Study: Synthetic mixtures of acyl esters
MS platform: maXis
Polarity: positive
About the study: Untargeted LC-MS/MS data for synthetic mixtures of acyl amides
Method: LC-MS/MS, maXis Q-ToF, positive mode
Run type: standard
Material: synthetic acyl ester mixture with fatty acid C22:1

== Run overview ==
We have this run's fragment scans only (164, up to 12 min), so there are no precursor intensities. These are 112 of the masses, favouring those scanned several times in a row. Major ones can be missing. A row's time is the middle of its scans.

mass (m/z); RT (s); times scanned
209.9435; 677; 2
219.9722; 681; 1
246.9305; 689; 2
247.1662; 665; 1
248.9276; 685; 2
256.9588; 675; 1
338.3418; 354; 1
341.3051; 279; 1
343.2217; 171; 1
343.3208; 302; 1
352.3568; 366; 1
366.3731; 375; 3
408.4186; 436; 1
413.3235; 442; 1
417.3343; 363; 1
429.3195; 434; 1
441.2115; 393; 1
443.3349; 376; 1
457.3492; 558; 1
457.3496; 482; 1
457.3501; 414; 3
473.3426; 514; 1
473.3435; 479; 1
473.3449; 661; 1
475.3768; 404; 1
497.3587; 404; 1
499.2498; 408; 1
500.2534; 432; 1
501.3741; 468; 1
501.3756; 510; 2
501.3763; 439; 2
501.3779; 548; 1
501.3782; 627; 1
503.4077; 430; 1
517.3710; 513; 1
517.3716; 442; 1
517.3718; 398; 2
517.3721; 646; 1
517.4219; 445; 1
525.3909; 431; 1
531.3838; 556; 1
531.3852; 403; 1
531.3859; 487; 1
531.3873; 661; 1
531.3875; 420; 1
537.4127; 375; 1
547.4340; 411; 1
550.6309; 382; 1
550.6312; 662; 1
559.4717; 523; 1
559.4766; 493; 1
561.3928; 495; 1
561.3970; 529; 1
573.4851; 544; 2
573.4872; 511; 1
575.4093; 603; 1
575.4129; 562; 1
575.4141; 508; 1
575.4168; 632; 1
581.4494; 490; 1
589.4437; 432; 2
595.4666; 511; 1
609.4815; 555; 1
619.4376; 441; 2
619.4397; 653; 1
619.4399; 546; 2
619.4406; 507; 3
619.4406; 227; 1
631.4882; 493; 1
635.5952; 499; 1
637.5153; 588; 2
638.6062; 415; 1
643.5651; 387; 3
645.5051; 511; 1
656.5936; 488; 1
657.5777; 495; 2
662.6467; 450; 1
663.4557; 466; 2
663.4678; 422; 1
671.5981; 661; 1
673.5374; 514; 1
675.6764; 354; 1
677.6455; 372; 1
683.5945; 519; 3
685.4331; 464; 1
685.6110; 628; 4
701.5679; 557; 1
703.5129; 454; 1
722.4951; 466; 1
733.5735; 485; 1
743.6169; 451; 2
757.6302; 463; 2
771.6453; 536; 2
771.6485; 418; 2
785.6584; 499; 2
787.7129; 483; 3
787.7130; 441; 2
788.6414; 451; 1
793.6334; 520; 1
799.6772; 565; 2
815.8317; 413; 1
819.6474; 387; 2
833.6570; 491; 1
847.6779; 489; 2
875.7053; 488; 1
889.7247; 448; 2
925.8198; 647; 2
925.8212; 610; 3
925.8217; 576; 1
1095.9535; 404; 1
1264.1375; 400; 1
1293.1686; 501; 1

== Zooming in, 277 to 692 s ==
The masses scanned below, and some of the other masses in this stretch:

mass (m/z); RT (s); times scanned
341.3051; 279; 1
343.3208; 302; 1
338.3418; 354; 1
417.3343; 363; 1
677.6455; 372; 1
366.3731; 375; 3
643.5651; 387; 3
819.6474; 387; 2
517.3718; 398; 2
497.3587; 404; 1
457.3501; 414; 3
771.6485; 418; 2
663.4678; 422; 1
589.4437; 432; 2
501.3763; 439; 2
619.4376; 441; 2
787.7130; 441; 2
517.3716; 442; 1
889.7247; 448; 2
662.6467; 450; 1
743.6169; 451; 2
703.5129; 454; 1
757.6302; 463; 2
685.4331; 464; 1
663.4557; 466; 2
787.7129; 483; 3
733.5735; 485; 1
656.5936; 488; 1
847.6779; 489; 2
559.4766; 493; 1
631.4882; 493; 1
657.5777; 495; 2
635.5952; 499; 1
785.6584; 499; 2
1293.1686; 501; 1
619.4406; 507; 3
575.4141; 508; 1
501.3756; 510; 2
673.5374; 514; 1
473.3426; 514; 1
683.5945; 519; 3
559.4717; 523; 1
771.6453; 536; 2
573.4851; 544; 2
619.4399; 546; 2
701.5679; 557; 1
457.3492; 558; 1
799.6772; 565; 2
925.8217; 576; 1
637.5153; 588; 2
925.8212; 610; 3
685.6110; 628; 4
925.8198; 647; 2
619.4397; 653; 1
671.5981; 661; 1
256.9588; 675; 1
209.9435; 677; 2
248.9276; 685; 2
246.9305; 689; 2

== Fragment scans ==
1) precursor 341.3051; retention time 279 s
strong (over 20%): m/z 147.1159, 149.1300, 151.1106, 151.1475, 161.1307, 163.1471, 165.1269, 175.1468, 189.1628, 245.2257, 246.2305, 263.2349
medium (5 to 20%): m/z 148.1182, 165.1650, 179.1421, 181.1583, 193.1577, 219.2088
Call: Ion formula probably C21H41O3+. Another ion of the same compound would help confirm this. Estimated probability 0.66.
Peaks:
245.2257 C18H29+
181.1583 C12H21O+
179.1421 C12H19O+
175.1468 C13H19+
165.1269 C11H17O+
163.1471 C12H19+
151.1475 C11H19+
151.1106 C10H15O+
147.1159 C11H15+

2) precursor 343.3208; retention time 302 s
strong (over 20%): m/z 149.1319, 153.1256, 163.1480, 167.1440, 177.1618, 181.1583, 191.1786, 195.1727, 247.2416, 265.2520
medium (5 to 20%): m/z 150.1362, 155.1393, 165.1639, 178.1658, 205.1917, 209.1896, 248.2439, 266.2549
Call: Likely formula C21H42O3 ([M+H]+, ion C21H43O3+). Estimated probability 0.99. Class: Fatty Acyls.
Peaks:
265.2520 C18H33O+
247.2416 C18H31+
181.1583 C12H21O+
165.1639 C12H21+
163.1480 C12H19+
149.1319 C11H17+

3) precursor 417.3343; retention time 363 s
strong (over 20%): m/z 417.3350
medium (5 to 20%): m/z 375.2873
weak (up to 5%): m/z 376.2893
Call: Ion formula probably C25H46NaO3+. Another ion of the same compound would help confirm this. Estimated probability 0.77.
Peaks:
417.3350 C25H46NaO3+ (precursor)
375.2873 C22H40NaO3+ (C3H6 lost)

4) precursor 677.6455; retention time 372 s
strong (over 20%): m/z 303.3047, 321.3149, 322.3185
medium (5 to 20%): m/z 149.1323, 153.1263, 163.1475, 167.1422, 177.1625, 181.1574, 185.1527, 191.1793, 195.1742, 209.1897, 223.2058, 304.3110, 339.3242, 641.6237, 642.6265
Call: Ion formula probably C44H85O4+. Estimated probability 0.89.
Peaks:
641.6237 C44H81O2+ (2 H2O lost)
339.3242 C22H43O2+
321.3149 C22H41O+
303.3047 C22H39+
223.2058 C15H27O+
209.1897 C14H25O+
195.1742 C13H23O+
191.1793 C14H23+
185.1527 C11H21O2+
181.1574 C12H21O+
177.1625 C13H21+
167.1422 C11H19O+
163.1475 C12H19+
153.1263 C10H17O+
149.1323 C11H17+

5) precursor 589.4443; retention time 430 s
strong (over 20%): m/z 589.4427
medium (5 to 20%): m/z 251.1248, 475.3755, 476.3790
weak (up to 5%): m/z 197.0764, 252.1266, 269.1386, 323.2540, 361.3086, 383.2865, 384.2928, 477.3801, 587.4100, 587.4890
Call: Likely formula C34H62O6 ([M+Na]+, ion C34H62NaO6+). This scan alone may not settle the call. Estimated probability 0.77.
Peaks:
589.4427 C34H62NaO6+ (precursor)
323.2540 C18H36NaO3+
269.1386 C14H21O5+
251.1248 C12H20NaO4+

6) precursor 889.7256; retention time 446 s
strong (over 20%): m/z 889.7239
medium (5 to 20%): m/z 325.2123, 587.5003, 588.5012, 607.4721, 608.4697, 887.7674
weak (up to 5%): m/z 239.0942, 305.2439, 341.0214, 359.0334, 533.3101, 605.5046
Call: Ion formula probably C56H98NaO6+.
Peaks:
889.7239 C56H98NaO6+ (precursor)
607.4721 C40H63O4+
325.2123 C20H30NaO2+
305.2439 C18H34NaO2+

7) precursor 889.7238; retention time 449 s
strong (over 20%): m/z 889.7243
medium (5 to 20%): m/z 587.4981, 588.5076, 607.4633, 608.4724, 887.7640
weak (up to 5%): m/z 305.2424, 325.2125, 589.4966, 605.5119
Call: Ion formula probably C56H98NaO6+.

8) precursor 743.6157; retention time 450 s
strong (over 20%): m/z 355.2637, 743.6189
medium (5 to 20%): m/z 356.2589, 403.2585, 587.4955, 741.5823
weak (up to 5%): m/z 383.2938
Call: Tentative formulas, best first: C42H83N2O8+ 0.58. Under C42H83N2O8+: fragment formulas: 587.4955 C33H67N2O6+, 403.2585 C23H35N2O4+, 383.2938 C26H39O2+, 356.2589 C23H34NO2+, 355.2637 C24H35O2+. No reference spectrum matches.

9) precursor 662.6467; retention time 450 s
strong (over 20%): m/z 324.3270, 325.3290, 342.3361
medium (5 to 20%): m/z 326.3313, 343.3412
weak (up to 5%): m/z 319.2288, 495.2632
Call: Tentative formulas, best first: C43H84NO3+ 0.36. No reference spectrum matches.

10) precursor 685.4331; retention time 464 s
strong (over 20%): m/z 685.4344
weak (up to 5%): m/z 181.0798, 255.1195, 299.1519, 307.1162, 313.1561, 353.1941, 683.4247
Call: Ion formula probably C42H63NaO4P+. Another ion of the same compound would help confirm this.

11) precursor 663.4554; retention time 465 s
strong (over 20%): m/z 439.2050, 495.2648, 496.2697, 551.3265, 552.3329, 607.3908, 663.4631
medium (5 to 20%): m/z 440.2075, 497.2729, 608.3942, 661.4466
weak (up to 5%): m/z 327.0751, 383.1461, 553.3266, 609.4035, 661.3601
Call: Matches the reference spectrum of Tris(2,4-di-tert-butylphenyl)phosphate. Formula C42H63O4P, ion [M+H]+, structure CC(C)(C)c1ccc(OP(=O)(Oc2ccc(C(C)(C)C)cc2C(C)(C)C)Oc2ccc(C(C)(C)C)cc2C(C)(C)C)c(C(C)(C)C)c1. Class: Organic acids and derivatives > Organic phosphoric acids and derivatives.
Peaks:
609.4035 C38H58O4P+ (C4H6 lost)
607.3908 C38H56O4P+ (C4H8 lost)
552.3329 C34H49O4P+•
551.3265 C34H48O4P+
495.2648 C30H40O4P+

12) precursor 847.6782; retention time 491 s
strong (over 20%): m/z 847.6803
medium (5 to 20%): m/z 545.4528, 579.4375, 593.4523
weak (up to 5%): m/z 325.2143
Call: Ion formula probably C53H92NaO6+.
Peaks:
847.6803 C53H92NaO6+ (precursor)
593.4523 C37H62NaO4+

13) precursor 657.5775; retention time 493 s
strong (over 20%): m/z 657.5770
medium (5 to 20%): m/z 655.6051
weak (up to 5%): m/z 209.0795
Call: Ion formula probably C41H78NaO4+. Another ion of the same compound would help confirm this.

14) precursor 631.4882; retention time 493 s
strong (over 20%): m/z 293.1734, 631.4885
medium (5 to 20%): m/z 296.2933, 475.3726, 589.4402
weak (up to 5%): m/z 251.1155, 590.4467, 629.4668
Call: Losses from the precursor: C3H6 to 589.4402. Tentative formulas, best first: C34H67N2O8+ 0.14. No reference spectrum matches.

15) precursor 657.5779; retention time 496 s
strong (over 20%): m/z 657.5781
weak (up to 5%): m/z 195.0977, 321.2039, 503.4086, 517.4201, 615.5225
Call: Ion formula probably C41H78NaO4+. Another ion of the same compound would help confirm this.

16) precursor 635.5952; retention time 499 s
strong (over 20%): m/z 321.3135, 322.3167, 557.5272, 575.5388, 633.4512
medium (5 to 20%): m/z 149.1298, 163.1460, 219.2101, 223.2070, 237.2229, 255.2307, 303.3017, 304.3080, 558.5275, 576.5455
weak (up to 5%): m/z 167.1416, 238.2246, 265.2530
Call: Composition C41H79O4+; not identified further. Estimated probability 0.91. Class: Fatty Acyls.
Peaks:
575.5388 C38H71O3+ (C3H8O lost)
557.5272 C38H69O2+
321.3135 C22H41O+
265.2530 C18H33O+
255.2307 C16H31O2+
219.2101 C16H27+

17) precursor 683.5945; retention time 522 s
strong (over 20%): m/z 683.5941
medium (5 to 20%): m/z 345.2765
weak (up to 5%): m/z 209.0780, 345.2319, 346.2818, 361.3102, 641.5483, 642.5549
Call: Ion formula probably C43H80NaO4+. Another ion of the same compound would help confirm this. Estimated probability 0.63.
Peaks:
683.5941 C43H80NaO4+ (precursor)
641.5483 C40H74NaO4+ (C3H6 lost)
361.3102 C24H41O2+
209.0780 C9H14NaO4+

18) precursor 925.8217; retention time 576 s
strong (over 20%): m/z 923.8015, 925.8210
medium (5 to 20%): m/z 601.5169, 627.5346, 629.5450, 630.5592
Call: Ion formula probably C60H109O6+.

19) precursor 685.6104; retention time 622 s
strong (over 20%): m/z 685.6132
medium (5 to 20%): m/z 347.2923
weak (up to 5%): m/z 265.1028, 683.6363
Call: Likely formula C43H82O4 ([M+Na]+, ion C43H82NaO4+). Estimated probability 0.84. Class: Fatty Acyls. This scan alone may not settle the call.
Chance of each structure for C43H82O4 [M+Na]+:
9-[(Z)-docos-13-enoyl]oxyhenicosanoic acid, CCCCCCCCC=CCCCCCCCCCCCC(=O)OC(CCCCCCCCCCCC)CCCCCCCC(=O)O (0.15)
9-[(Z)-henicos-11-enoyl]oxydocosanoic acid, CCCCCCCCCC=CCCCCCCCCCC(=O)OC(CCCCCCCCCCCCC)CCCCCCCC(=O)O (0.12)
not listed (0.73)

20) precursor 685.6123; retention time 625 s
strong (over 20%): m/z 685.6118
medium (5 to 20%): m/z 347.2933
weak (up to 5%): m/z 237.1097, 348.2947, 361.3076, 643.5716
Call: Likely formula C43H82O4 ([M+Na]+, ion C43H82NaO4+). Estimated probability 0.90. Class: Fatty Acyls.
Chance of each structure for C43H82O4 [M+Na]+:
9-[(Z)-docos-13-enoyl]oxyhenicosanoic acid, CCCCCCCCC=CCCCCCCCCCCCC(=O)OC(CCCCCCCCCCCC)CCCCCCCC(=O)O (0.18)
9-[(Z)-henicos-11-enoyl]oxydocosanoic acid, CCCCCCCCCC=CCCCCCCCCCC(=O)OC(CCCCCCCCCCCCC)CCCCCCCC(=O)O (0.15)
not listed (0.67)
Peaks:
685.6118 C43H82NaO4+ (precursor)
361.3076 C22H42NaO2+
347.2933 C23H39O2+
237.1097 C11H18NaO4+

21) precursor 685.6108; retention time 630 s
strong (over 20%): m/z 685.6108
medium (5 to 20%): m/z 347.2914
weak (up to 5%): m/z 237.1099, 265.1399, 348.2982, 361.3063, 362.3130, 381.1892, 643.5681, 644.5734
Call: Likely formula C43H82O4 ([M+Na]+, ion C43H82NaO4+). Estimated probability 0.89. Class: Fatty Acyls.
Chance of each structure for C43H82O4 [M+Na]+:
9-[(Z)-docos-13-enoyl]oxyhenicosanoic acid, CCCCCCCCC=CCCCCCCCCCCCC(=O)OC(CCCCCCCCCCCC)CCCCCCCC(=O)O (0.18)
9-[(Z)-henicos-11-enoyl]oxydocosanoic acid, CCCCCCCCCC=CCCCCCCCCCC(=O)OC(CCCCCCCCCCCCC)CCCCCCCC(=O)O (0.15)
not listed (0.67)
Peaks:
685.6108 C43H82NaO4+ (precursor)
361.3063 C22H42NaO2+
347.2914 C21H40NaO2+
265.1399 C13H22NaO4+
237.1099 C11H18NaO4+

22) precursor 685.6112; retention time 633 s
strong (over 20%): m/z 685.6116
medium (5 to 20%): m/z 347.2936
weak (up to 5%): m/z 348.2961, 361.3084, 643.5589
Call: Likely formula C43H82O4 ([M+Na]+, ion C43H82NaO4+). Estimated probability 0.89. Class: Fatty Acyls.
Chance of each structure for C43H82O4 [M+Na]+:
9-[(Z)-docos-13-enoyl]oxyhenicosanoic acid, CCCCCCCCC=CCCCCCCCCCCCC(=O)OC(CCCCCCCCCCCC)CCCCCCCC(=O)O (0.18)
9-[(Z)-henicos-11-enoyl]oxydocosanoic acid, CCCCCCCCCC=CCCCCCCCCCC(=O)OC(CCCCCCCCCCCCC)CCCCCCCC(=O)O (0.15)
not listed (0.67)
Peaks:
685.6116 C43H82NaO4+ (precursor)
347.2936 C23H39O2+

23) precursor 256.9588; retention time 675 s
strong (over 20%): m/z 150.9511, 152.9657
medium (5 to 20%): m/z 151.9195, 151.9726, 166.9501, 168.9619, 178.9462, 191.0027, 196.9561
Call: Likely inorganic or metal-containing ion. Estimated probability 0.80.

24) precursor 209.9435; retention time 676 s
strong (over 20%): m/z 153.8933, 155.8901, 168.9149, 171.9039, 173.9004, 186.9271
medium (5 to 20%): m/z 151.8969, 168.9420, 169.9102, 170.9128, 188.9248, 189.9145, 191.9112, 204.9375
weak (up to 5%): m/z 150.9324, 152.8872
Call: Likely inorganic or metal-containing ion. Estimated probability 0.80.

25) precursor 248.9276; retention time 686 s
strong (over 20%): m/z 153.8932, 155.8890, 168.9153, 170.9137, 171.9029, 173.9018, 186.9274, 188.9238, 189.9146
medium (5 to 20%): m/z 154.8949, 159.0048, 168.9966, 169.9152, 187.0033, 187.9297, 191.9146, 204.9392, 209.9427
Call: Likely inorganic or metal-containing ion. Estimated probability 0.80.

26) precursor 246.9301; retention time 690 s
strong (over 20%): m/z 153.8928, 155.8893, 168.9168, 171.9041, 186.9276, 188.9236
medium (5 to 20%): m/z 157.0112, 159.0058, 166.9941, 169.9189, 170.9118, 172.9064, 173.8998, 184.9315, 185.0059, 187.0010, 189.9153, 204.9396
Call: Likely inorganic or metal-containing ion. Estimated probability 0.80.

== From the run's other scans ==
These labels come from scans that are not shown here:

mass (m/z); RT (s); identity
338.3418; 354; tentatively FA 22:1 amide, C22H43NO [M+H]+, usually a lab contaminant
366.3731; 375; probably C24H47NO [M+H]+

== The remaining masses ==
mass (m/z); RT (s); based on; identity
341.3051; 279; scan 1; tentatively C21H41O3+
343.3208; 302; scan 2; probably C21H42O3 [M+H]+
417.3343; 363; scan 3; tentatively C25H46NaO3+
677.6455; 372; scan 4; tentatively C44H85O4+
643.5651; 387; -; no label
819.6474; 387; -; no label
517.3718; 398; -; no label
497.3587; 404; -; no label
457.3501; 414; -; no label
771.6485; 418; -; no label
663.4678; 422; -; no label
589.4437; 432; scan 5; probably C34H62O6 [M+Na]+
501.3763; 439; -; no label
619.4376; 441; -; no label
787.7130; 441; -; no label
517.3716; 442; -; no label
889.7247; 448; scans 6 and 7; tentatively C56H98NaO6+
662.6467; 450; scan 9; no label
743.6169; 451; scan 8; no label
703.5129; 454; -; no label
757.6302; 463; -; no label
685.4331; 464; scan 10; tentatively C42H63NaO4P+
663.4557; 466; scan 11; putatively Tris(2,4-di-tert-butylphenyl)phosphate, C42H63O4P [M+H]+, usually a lab contaminant
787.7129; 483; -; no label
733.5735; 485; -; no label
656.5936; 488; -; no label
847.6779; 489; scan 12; tentatively C53H92NaO6+
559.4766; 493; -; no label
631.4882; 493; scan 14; no label
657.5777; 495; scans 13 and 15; tentatively C41H78NaO4+
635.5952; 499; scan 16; C41H79O4+
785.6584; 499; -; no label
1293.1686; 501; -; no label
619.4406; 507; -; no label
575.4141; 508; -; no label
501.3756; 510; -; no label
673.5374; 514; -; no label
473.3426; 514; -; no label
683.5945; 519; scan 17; tentatively C43H80NaO4+
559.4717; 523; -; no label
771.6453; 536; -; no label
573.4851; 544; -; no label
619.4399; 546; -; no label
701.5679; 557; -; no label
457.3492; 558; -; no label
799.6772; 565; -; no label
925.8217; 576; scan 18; tentatively C60H109O6+
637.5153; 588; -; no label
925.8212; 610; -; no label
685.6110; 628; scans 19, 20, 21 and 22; probably C43H82O4 [M+Na]+
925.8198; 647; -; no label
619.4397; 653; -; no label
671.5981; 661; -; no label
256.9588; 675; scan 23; probably an inorganic or metal-containing ion
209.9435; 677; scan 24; probably an inorganic or metal-containing ion
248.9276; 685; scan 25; probably an inorganic or metal-containing ion
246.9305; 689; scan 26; probably an inorganic or metal-containing ion